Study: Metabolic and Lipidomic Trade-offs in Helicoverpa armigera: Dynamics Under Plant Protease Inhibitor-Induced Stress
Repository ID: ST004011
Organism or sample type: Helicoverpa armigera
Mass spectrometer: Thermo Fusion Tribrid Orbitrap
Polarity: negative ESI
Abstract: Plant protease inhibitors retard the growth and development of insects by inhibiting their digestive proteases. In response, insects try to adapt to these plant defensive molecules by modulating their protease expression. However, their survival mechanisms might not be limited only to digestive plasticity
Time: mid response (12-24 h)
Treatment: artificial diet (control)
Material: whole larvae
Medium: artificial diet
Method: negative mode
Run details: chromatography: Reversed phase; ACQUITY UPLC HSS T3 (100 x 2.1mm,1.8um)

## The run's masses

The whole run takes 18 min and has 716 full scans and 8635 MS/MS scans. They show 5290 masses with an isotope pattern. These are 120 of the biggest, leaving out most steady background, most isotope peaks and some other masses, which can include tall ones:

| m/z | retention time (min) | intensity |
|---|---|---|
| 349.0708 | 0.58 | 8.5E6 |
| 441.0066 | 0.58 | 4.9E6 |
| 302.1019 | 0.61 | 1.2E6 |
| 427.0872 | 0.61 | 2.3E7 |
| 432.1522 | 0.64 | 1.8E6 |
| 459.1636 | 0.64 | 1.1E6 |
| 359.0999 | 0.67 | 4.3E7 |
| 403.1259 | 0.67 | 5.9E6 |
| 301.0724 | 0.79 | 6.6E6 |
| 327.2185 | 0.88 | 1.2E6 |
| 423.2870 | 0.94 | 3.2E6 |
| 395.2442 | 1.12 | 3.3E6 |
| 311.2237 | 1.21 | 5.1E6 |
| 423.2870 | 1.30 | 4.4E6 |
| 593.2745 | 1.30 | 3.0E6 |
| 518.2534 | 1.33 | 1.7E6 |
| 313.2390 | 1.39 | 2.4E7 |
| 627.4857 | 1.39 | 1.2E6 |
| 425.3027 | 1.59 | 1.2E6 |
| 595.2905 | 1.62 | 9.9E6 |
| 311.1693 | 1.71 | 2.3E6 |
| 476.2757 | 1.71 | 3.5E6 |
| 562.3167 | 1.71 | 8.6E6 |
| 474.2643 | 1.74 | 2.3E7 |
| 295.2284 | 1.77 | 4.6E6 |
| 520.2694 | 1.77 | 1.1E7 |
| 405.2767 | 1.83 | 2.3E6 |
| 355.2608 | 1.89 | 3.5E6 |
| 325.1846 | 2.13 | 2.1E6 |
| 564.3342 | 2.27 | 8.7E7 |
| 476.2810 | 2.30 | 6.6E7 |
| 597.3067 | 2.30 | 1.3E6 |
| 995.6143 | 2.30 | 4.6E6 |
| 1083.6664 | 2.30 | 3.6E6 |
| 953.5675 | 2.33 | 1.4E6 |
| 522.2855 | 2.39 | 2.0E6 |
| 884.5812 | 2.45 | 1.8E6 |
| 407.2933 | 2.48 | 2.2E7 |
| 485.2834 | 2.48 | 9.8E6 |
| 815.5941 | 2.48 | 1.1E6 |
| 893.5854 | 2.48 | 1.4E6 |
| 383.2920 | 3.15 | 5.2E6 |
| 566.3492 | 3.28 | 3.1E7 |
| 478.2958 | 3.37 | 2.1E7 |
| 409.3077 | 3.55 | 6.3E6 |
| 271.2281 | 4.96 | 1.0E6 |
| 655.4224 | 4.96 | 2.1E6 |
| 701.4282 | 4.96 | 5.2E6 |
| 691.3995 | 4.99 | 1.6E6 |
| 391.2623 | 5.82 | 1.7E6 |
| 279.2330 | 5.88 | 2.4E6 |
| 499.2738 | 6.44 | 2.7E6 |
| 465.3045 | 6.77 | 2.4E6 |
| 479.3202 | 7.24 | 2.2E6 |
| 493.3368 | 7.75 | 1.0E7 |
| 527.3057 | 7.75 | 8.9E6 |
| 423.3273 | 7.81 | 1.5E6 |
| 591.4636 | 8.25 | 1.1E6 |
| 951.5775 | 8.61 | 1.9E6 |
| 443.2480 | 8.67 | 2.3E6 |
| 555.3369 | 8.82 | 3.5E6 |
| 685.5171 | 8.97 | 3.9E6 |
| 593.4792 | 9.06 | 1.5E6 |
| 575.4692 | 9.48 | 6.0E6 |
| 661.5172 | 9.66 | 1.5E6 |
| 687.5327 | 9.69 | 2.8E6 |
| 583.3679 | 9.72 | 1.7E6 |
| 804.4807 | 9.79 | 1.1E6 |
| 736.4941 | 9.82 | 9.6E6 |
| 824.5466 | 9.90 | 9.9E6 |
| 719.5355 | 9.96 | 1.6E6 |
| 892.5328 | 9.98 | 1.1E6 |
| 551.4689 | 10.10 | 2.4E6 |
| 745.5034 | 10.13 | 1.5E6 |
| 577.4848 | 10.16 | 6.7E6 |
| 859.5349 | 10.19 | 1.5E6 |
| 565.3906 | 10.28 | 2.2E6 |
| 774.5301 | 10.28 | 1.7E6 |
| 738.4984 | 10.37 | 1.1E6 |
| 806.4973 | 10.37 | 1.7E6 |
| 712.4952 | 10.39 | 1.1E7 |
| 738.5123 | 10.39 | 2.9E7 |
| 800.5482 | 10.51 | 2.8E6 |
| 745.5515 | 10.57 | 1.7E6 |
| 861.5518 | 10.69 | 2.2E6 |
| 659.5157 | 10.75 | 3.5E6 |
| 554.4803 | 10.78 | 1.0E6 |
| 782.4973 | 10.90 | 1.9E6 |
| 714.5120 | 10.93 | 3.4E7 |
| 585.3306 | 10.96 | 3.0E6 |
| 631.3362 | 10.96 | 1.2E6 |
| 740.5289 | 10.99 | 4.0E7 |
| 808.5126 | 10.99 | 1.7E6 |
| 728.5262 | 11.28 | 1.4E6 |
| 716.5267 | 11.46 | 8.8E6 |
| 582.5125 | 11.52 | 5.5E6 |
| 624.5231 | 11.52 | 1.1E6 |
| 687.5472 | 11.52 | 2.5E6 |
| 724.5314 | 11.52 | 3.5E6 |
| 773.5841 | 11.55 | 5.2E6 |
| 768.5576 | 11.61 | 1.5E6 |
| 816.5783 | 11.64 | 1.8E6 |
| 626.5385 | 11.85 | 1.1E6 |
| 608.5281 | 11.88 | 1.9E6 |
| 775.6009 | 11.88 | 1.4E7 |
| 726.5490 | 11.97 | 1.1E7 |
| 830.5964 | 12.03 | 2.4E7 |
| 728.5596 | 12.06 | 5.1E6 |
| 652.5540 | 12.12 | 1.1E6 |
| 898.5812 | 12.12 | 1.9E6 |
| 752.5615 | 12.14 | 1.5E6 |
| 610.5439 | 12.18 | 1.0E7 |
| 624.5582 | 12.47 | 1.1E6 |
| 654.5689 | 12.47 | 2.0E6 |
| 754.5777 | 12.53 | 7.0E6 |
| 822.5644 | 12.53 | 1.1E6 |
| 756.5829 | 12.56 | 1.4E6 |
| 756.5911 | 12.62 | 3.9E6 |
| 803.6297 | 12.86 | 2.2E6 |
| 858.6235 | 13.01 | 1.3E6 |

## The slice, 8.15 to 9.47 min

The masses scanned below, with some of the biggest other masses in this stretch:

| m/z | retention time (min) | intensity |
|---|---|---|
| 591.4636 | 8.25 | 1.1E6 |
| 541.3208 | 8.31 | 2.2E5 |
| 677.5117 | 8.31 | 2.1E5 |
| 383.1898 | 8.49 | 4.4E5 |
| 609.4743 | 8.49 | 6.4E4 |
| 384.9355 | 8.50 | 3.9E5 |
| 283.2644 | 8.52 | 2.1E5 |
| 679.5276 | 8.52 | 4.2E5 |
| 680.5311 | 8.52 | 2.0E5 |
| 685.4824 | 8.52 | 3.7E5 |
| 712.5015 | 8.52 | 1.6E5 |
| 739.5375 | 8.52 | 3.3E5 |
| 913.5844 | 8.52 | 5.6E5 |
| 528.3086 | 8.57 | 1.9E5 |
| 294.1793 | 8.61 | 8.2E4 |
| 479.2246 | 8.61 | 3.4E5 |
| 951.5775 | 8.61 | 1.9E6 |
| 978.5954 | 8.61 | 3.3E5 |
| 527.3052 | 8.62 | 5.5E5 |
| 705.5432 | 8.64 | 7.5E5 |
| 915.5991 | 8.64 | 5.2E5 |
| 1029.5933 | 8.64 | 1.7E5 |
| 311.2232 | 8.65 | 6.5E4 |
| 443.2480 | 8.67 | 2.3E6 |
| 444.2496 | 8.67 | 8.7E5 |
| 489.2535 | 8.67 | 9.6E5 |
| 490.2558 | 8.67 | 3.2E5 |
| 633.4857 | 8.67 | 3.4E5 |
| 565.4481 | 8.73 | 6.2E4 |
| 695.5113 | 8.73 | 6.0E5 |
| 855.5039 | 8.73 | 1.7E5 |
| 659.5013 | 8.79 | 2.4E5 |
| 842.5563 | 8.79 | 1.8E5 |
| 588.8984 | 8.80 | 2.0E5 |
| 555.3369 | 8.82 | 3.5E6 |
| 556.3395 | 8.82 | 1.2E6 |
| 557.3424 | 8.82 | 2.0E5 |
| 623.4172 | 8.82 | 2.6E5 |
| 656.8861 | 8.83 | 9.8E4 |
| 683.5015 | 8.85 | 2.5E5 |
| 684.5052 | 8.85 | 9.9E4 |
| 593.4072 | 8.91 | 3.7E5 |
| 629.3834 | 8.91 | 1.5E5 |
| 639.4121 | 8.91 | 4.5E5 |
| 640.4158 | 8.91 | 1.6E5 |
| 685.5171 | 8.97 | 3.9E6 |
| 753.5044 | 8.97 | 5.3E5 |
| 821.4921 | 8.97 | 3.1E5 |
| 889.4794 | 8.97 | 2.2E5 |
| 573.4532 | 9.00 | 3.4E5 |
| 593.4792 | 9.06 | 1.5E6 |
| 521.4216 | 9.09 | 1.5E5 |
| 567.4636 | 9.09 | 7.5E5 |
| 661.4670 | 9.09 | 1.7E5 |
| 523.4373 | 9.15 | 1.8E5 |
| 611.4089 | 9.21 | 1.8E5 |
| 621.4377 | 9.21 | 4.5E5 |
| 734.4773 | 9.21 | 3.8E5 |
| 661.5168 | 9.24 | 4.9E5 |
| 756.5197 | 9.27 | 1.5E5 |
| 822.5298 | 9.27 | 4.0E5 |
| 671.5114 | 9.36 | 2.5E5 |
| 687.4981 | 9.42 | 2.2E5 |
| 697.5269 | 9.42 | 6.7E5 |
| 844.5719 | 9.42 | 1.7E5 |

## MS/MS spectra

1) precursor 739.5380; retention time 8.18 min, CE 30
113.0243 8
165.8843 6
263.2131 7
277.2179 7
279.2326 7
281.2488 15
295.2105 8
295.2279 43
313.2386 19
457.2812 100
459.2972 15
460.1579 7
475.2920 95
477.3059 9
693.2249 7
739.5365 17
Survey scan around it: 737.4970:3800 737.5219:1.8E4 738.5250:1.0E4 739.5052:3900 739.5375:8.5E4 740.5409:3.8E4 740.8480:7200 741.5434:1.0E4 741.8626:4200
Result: Likely formula C42H76O10 ([M-H]-, ion C42H75O10-).
Peak assignments: 739.5365: precursor; 477.3059: C24H45O9-; 475.2920: C24H43O9-; 459.2972: C24H43O8-; 457.2812: C24H41O8-; 313.2386: C18H33O4-; 295.2279: C18H31O3-; 281.2488: C18H33O2-; 279.2326: C18H31O2-; 277.2179: C18H29O2-; 113.0243: C5H5O3-

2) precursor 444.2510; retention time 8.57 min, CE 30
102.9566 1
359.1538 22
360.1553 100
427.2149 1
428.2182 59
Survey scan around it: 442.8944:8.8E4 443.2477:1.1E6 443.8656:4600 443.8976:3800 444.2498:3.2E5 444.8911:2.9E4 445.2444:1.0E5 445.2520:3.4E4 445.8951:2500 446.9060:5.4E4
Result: Candidate ion formulas, none certain: C24H34N3O5-, score 0.51. The first would be C24H35N3O5 as [M-H]-. Assuming C24H34N3O5-: fragment formulas: 428.2182 C23H30N3O5-, 360.1553 C18H22N3O5-.

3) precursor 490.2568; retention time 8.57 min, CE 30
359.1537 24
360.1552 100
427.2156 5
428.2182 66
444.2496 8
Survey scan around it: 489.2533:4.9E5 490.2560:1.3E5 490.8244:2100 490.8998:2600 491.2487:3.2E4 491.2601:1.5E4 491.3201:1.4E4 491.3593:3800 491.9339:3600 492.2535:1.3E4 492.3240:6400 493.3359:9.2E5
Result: Candidate ion formulas, none certain: C25H36N3O7-, score 0.59. Assuming C25H36N3O7-: fragments: 444.2496 C24H34N3O5-, 428.2182 C23H30N3O5-, 360.1552 C18H22N3O5-.

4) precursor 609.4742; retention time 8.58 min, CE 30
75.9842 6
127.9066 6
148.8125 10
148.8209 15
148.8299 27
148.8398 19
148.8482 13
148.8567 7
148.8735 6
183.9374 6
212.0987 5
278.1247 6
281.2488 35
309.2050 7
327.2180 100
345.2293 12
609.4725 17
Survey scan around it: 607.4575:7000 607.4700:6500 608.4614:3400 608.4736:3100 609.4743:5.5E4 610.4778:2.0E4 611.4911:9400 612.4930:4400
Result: Ion formula probably C36H65O7-.
Peak assignments: 609.4725: precursor; 345.2293: C18H33O6-; 327.2180: C18H31O5-; 281.2488: C18H33O2-

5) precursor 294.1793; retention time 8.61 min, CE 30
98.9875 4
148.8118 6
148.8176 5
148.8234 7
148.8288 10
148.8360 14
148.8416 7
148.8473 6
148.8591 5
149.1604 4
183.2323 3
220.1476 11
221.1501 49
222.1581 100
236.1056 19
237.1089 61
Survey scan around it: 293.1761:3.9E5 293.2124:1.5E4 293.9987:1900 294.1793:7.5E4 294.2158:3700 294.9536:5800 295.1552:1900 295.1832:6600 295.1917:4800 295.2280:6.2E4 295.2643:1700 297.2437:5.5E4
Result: The ion is C17H25O4-. The selected precursor is its M+1 isotope peak.

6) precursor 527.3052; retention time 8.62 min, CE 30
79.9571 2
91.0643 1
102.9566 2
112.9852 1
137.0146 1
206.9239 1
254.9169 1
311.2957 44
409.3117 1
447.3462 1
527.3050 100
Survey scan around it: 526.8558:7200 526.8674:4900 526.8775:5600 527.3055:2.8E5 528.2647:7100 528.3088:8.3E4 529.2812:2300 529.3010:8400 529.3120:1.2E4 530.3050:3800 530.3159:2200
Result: Likely formula C28H48O7S ([M-H]-, ion C28H47O7S-).
Peak assignments: 527.3050: precursor; 311.2957: C20H39O2-

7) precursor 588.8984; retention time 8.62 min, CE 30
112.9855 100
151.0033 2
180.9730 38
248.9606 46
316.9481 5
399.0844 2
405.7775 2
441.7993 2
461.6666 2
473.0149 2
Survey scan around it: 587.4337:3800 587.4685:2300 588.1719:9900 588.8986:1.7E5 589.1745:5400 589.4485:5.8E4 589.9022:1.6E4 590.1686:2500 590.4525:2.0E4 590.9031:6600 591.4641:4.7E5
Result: Likely inorganic or metal-containing ion.

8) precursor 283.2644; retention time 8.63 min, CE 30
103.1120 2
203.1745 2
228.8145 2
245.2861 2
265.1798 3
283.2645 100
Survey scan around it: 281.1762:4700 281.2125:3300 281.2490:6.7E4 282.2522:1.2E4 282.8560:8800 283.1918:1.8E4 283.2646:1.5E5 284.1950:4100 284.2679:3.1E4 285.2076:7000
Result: The ion is C18H35O2-.

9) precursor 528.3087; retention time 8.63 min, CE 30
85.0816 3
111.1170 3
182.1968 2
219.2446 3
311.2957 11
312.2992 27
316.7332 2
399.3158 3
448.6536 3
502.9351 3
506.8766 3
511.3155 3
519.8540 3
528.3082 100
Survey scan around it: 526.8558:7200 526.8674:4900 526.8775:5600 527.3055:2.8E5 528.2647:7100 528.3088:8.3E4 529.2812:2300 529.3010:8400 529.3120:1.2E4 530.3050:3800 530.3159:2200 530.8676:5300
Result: Ion formula probably C28H47O7S-. The selected precursor is its M+1 isotope peak.

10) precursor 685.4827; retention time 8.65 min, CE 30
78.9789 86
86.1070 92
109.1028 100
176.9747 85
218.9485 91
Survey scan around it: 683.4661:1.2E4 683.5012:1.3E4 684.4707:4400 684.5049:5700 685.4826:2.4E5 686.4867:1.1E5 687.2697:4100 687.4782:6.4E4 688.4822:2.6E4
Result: Ion formula probably C38H70O8P-. Some main peaks are unassigned, so the spectrum may be mixed.

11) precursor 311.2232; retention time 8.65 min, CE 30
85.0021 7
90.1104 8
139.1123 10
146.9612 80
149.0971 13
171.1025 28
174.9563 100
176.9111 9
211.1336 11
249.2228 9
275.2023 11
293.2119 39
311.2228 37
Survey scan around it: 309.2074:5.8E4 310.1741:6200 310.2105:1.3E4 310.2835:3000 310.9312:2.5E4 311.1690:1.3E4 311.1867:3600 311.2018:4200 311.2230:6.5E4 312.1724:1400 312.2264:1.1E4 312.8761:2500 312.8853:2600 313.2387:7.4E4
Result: Ion formula probably C18H31O4-.

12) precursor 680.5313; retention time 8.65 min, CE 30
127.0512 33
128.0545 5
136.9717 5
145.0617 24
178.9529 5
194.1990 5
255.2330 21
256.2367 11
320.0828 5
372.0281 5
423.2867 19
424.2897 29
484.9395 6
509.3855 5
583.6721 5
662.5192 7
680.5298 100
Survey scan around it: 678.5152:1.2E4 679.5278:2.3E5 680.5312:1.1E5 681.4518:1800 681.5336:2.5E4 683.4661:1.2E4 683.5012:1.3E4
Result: The ion is C39H71N2O7-. The selected precursor is its M+1 isotope peak.

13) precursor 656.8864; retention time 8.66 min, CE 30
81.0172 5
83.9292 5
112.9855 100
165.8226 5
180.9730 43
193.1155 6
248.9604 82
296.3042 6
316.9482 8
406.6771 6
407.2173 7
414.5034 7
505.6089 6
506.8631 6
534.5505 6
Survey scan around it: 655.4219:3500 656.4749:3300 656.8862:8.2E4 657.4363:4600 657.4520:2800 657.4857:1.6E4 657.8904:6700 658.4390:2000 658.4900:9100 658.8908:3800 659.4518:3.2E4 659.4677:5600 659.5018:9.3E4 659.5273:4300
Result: Likely inorganic or metal-containing ion.

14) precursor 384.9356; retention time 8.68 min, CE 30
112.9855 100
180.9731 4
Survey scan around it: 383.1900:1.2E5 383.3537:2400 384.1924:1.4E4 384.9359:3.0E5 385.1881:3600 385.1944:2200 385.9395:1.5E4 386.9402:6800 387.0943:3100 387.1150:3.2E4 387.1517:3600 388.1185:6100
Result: Reads as salt cluster ion (C6O6F9Na2-).

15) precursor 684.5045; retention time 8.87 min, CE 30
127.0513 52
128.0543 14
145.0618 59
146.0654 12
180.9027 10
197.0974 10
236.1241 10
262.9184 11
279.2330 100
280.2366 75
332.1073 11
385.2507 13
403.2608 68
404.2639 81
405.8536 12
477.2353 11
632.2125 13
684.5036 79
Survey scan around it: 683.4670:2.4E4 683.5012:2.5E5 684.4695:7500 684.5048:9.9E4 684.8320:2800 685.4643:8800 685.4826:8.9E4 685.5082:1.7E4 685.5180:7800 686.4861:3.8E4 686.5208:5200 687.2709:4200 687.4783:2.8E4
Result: The ion is C41H67N2O6-. The selected precursor is its M+1 isotope peak.

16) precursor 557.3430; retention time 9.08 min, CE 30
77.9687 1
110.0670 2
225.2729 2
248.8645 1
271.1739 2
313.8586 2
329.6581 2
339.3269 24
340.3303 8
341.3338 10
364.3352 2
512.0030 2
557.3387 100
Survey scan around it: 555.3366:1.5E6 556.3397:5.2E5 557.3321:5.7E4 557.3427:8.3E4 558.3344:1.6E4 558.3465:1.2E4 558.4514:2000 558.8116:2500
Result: Likely formula C30H52O7S ([M-H]-, ion C30H51O7S-). The selected precursor is its M+2 isotope peak.

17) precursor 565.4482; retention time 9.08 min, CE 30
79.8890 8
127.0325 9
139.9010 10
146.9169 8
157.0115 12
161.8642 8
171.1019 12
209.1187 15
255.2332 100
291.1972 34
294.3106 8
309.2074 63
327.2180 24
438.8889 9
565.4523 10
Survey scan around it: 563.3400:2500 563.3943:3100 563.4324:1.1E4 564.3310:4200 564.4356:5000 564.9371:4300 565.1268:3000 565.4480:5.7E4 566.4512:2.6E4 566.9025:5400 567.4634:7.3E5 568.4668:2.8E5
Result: The ion is C34H61O6-.
Peak assignments: 565.4523: precursor; 327.2180: C18H31O5-; 309.2074: C18H29O4-; 291.1972: C18H27O3-; 255.2332: C16H31O2-; 209.1187: C12H17O3-; 171.1019: C9H15O3-

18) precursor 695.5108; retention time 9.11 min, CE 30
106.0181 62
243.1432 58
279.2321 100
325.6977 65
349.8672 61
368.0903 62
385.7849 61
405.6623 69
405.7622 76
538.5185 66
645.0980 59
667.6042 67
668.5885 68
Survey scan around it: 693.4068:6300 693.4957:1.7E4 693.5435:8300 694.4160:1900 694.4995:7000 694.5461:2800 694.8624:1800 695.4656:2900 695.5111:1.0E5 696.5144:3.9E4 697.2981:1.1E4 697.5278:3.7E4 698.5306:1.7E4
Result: Likely inorganic or metal-containing ion.

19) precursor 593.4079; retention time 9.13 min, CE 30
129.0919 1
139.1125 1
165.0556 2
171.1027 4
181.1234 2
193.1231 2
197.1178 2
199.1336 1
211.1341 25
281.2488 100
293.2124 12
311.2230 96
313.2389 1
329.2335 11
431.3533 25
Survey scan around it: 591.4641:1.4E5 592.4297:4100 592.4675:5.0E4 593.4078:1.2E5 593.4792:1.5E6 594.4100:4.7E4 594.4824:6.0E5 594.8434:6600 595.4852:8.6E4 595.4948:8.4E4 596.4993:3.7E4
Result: Likely formula C34H58O8 ([M-H]-, ion C34H57O8-). The spectrum may be mixed.
Peak assignments: 431.3533: C28H47O3- loss of C6H10O5; 329.2335: C18H33O5-; 311.2230: C18H31O4-; 293.2124: C18H29O3-; 281.2488: C18H33O2-; 211.1341: C12H19O3-; 171.1027: C9H15O3-

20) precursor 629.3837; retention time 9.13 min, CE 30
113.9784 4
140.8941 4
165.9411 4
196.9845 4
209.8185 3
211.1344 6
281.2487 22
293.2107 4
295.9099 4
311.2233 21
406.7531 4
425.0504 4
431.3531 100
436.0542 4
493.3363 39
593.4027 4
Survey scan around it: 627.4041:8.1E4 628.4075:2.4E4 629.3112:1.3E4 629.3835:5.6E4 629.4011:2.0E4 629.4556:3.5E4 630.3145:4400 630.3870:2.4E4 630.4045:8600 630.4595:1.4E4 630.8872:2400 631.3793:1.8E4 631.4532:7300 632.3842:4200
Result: Appears at about the same time as scan 19, and the two masses fit one molecule, C34H58O8, as [M-H]- there and [M+Cl]- here. That would make the ion C34H58ClO8-.
Peak assignments: 431.3531: C28H47O3- loss of C6H11ClO5; 311.2233: C18H31O4-; 281.2487: C18H33O2-; 211.1344: C12H19O3-

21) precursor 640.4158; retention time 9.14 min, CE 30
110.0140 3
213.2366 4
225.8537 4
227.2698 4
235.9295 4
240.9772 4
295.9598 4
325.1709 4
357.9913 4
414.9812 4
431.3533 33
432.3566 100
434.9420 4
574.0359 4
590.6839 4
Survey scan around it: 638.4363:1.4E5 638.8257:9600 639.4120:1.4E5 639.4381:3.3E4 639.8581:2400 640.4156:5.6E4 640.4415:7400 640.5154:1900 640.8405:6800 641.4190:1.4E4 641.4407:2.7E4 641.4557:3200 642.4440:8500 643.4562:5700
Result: The ion is C35H59O10-. The selected precursor is its M+1 isotope peak.

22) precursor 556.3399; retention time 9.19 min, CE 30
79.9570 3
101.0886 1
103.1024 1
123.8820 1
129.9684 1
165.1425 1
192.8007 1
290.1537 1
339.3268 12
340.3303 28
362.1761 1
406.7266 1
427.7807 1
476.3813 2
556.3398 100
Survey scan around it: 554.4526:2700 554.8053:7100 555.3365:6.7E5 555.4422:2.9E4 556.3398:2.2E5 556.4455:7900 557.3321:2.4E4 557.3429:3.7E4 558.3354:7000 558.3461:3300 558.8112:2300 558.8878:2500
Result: The ion is C30H51O7S-. The selected precursor is its M+1 isotope peak.

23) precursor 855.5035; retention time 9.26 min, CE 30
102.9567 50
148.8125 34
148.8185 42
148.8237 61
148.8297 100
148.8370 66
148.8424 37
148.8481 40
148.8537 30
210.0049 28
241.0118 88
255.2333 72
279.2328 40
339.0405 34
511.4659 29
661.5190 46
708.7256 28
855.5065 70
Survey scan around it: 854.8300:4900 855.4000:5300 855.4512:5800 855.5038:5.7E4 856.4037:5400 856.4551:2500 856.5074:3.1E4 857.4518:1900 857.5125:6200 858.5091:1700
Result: Ion formula probably C45H76O13P-. Some main peaks are unassigned, so the spectrum may be mixed.

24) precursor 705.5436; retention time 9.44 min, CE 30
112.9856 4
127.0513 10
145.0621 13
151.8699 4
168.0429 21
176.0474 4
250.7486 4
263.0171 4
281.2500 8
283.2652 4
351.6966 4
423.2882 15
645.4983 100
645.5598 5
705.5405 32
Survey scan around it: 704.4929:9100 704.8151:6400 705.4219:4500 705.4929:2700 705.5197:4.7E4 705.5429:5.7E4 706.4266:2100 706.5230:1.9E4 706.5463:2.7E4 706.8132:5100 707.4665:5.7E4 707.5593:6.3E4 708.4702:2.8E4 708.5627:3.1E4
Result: Likely formula C41H74N2O7 ([M-H]-, ion C41H73N2O7-). A better scan would help confirm this.
Peak assignments: 705.5405: precursor; 645.4983: C39H67NO6-•; 423.2882: C23H39N2O5-; 283.2652: C18H35O2-; 281.2500: C18H33O2-; 168.0429: C8H8O4-•; 145.0621: C5H9N2O3-; 127.0513: C5H7N2O2-

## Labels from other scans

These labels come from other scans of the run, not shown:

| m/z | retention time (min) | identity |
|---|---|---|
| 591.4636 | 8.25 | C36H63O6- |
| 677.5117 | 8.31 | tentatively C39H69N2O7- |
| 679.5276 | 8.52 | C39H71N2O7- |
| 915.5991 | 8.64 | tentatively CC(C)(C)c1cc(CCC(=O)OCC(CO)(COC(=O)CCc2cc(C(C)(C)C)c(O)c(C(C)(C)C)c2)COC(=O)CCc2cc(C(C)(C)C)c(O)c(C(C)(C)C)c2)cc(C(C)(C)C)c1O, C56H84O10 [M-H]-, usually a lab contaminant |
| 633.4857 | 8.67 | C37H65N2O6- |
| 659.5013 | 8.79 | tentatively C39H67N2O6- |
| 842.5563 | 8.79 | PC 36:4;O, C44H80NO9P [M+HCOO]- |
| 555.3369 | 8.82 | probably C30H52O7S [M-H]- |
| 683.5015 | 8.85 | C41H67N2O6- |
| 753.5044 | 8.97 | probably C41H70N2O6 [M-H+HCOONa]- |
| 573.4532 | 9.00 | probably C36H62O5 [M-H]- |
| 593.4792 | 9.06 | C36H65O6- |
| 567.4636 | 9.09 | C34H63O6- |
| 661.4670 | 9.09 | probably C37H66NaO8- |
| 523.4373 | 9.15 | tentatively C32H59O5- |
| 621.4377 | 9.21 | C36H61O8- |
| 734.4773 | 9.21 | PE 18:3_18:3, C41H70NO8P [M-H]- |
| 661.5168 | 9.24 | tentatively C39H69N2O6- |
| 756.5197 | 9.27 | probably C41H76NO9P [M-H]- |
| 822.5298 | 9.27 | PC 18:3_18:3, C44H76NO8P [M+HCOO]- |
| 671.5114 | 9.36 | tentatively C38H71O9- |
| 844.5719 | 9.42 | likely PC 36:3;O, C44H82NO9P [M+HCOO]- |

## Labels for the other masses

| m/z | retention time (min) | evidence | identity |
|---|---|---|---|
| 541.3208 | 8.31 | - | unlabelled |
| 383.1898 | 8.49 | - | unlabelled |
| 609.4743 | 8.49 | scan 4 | tentatively C36H65O7- |
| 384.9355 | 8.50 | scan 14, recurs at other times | probably a salt cluster ion (perhaps background, or a peak's tail) |
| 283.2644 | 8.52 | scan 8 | probably C18H35O2- |
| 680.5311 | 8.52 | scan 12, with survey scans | probably an isotope peak of 679.5276 |
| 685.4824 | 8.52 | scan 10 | tentatively C38H70O8P- (the spectrum may be mixed) |
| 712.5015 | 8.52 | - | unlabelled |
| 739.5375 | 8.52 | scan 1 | probably C42H76O10 [M-H]- |
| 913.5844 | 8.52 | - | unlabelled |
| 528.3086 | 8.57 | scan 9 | perhaps an isotope peak of C28H47O7S- |
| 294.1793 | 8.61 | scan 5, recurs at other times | perhaps an isotope peak of C17H25O4- (perhaps background, or a peak's tail) |
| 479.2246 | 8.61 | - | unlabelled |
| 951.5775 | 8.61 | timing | probably [M+Cl]- of the molecule that gives 915.5991 (C56H84O10), usually a lab contaminant |
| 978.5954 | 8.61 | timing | probably [M+NO3]- of the molecule that gives 915.5991 (C56H84O10), usually a lab contaminant |
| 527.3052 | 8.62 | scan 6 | probably C28H48O7S [M-H]- |
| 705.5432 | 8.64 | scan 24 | probably C41H74N2O7 [M-H]- |
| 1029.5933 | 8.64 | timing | probably [M+CF3COO]- of the molecule that gives 915.5991 (C56H84O10), usually a lab contaminant |
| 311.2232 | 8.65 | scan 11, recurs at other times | tentatively C18H31O4- (perhaps background, or a peak's tail) |
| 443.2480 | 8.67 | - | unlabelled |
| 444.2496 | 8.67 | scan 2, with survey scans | probably an isotope peak of 443.2480 |
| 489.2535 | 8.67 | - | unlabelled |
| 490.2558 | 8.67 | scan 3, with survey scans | probably an isotope peak of 489.2535 |
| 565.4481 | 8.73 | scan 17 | C34H61O6- |
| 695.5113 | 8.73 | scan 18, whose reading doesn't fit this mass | unlabelled |
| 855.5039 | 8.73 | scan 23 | tentatively C45H76O13P- (the spectrum may be mixed) |
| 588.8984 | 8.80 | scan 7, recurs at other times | probably an inorganic or metal-containing ion (perhaps background, or a peak's tail) |
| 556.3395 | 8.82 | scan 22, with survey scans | probably an isotope peak of 555.3369 |
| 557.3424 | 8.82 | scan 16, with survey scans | probably an isotope peak of 555.3369 |
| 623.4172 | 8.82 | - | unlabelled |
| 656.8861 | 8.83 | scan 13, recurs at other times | probably an inorganic or metal-containing ion (perhaps background, or a peak's tail) |
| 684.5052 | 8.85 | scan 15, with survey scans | probably an isotope peak of 683.5015 |
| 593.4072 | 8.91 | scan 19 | probably C34H58O8 [M-H]- (the spectrum may be mixed) |
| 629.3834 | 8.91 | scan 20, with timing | probably [M+Cl]- of the molecule that gives 593.4072 (C34H58O8) |
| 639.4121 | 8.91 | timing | probably [M+HCOO]- of the molecule that gives 593.4072 (C34H58O8) |
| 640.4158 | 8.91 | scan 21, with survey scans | probably an isotope peak of 639.4121 |
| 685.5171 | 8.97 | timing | probably [M-H]- of the molecule that gives 753.5044 (C41H70N2O6) |
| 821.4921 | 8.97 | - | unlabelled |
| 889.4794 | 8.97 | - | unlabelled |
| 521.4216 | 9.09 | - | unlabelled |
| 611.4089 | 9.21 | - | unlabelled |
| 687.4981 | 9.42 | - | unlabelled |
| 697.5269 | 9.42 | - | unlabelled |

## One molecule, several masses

- At 8.64 min, 4 masses probably come from one molecule, tentatively CC(C)(C)c1cc(CCC(=O)OCC(CO)(COC(=O)CCc2cc(C(C)(C)C)c(O)c(C(C)(C)C)c2)COC(=O)CCc2cc(C(C)(C)C)c(O)c(C(C)(C)C)c2)cc(C(C)(C)C)c1O (C56H84O10), usually a lab contaminant: 915.5991 [M-H]-, 951.5775 [M+Cl]-, 978.5954 [M+NO3]- and 1029.5933 [M+CF3COO]-.
- At 8.91 min, 3 masses probably come from one molecule, C34H58O8: 593.4072 [M-H]-, 639.4121 [M+HCOO]- and 629.3834 [M+Cl]-.
- At 8.97 min, 2 masses probably come from one molecule, C41H70N2O6: 753.5044 [M-H+HCOONa]- and 685.5171 [M-H]-.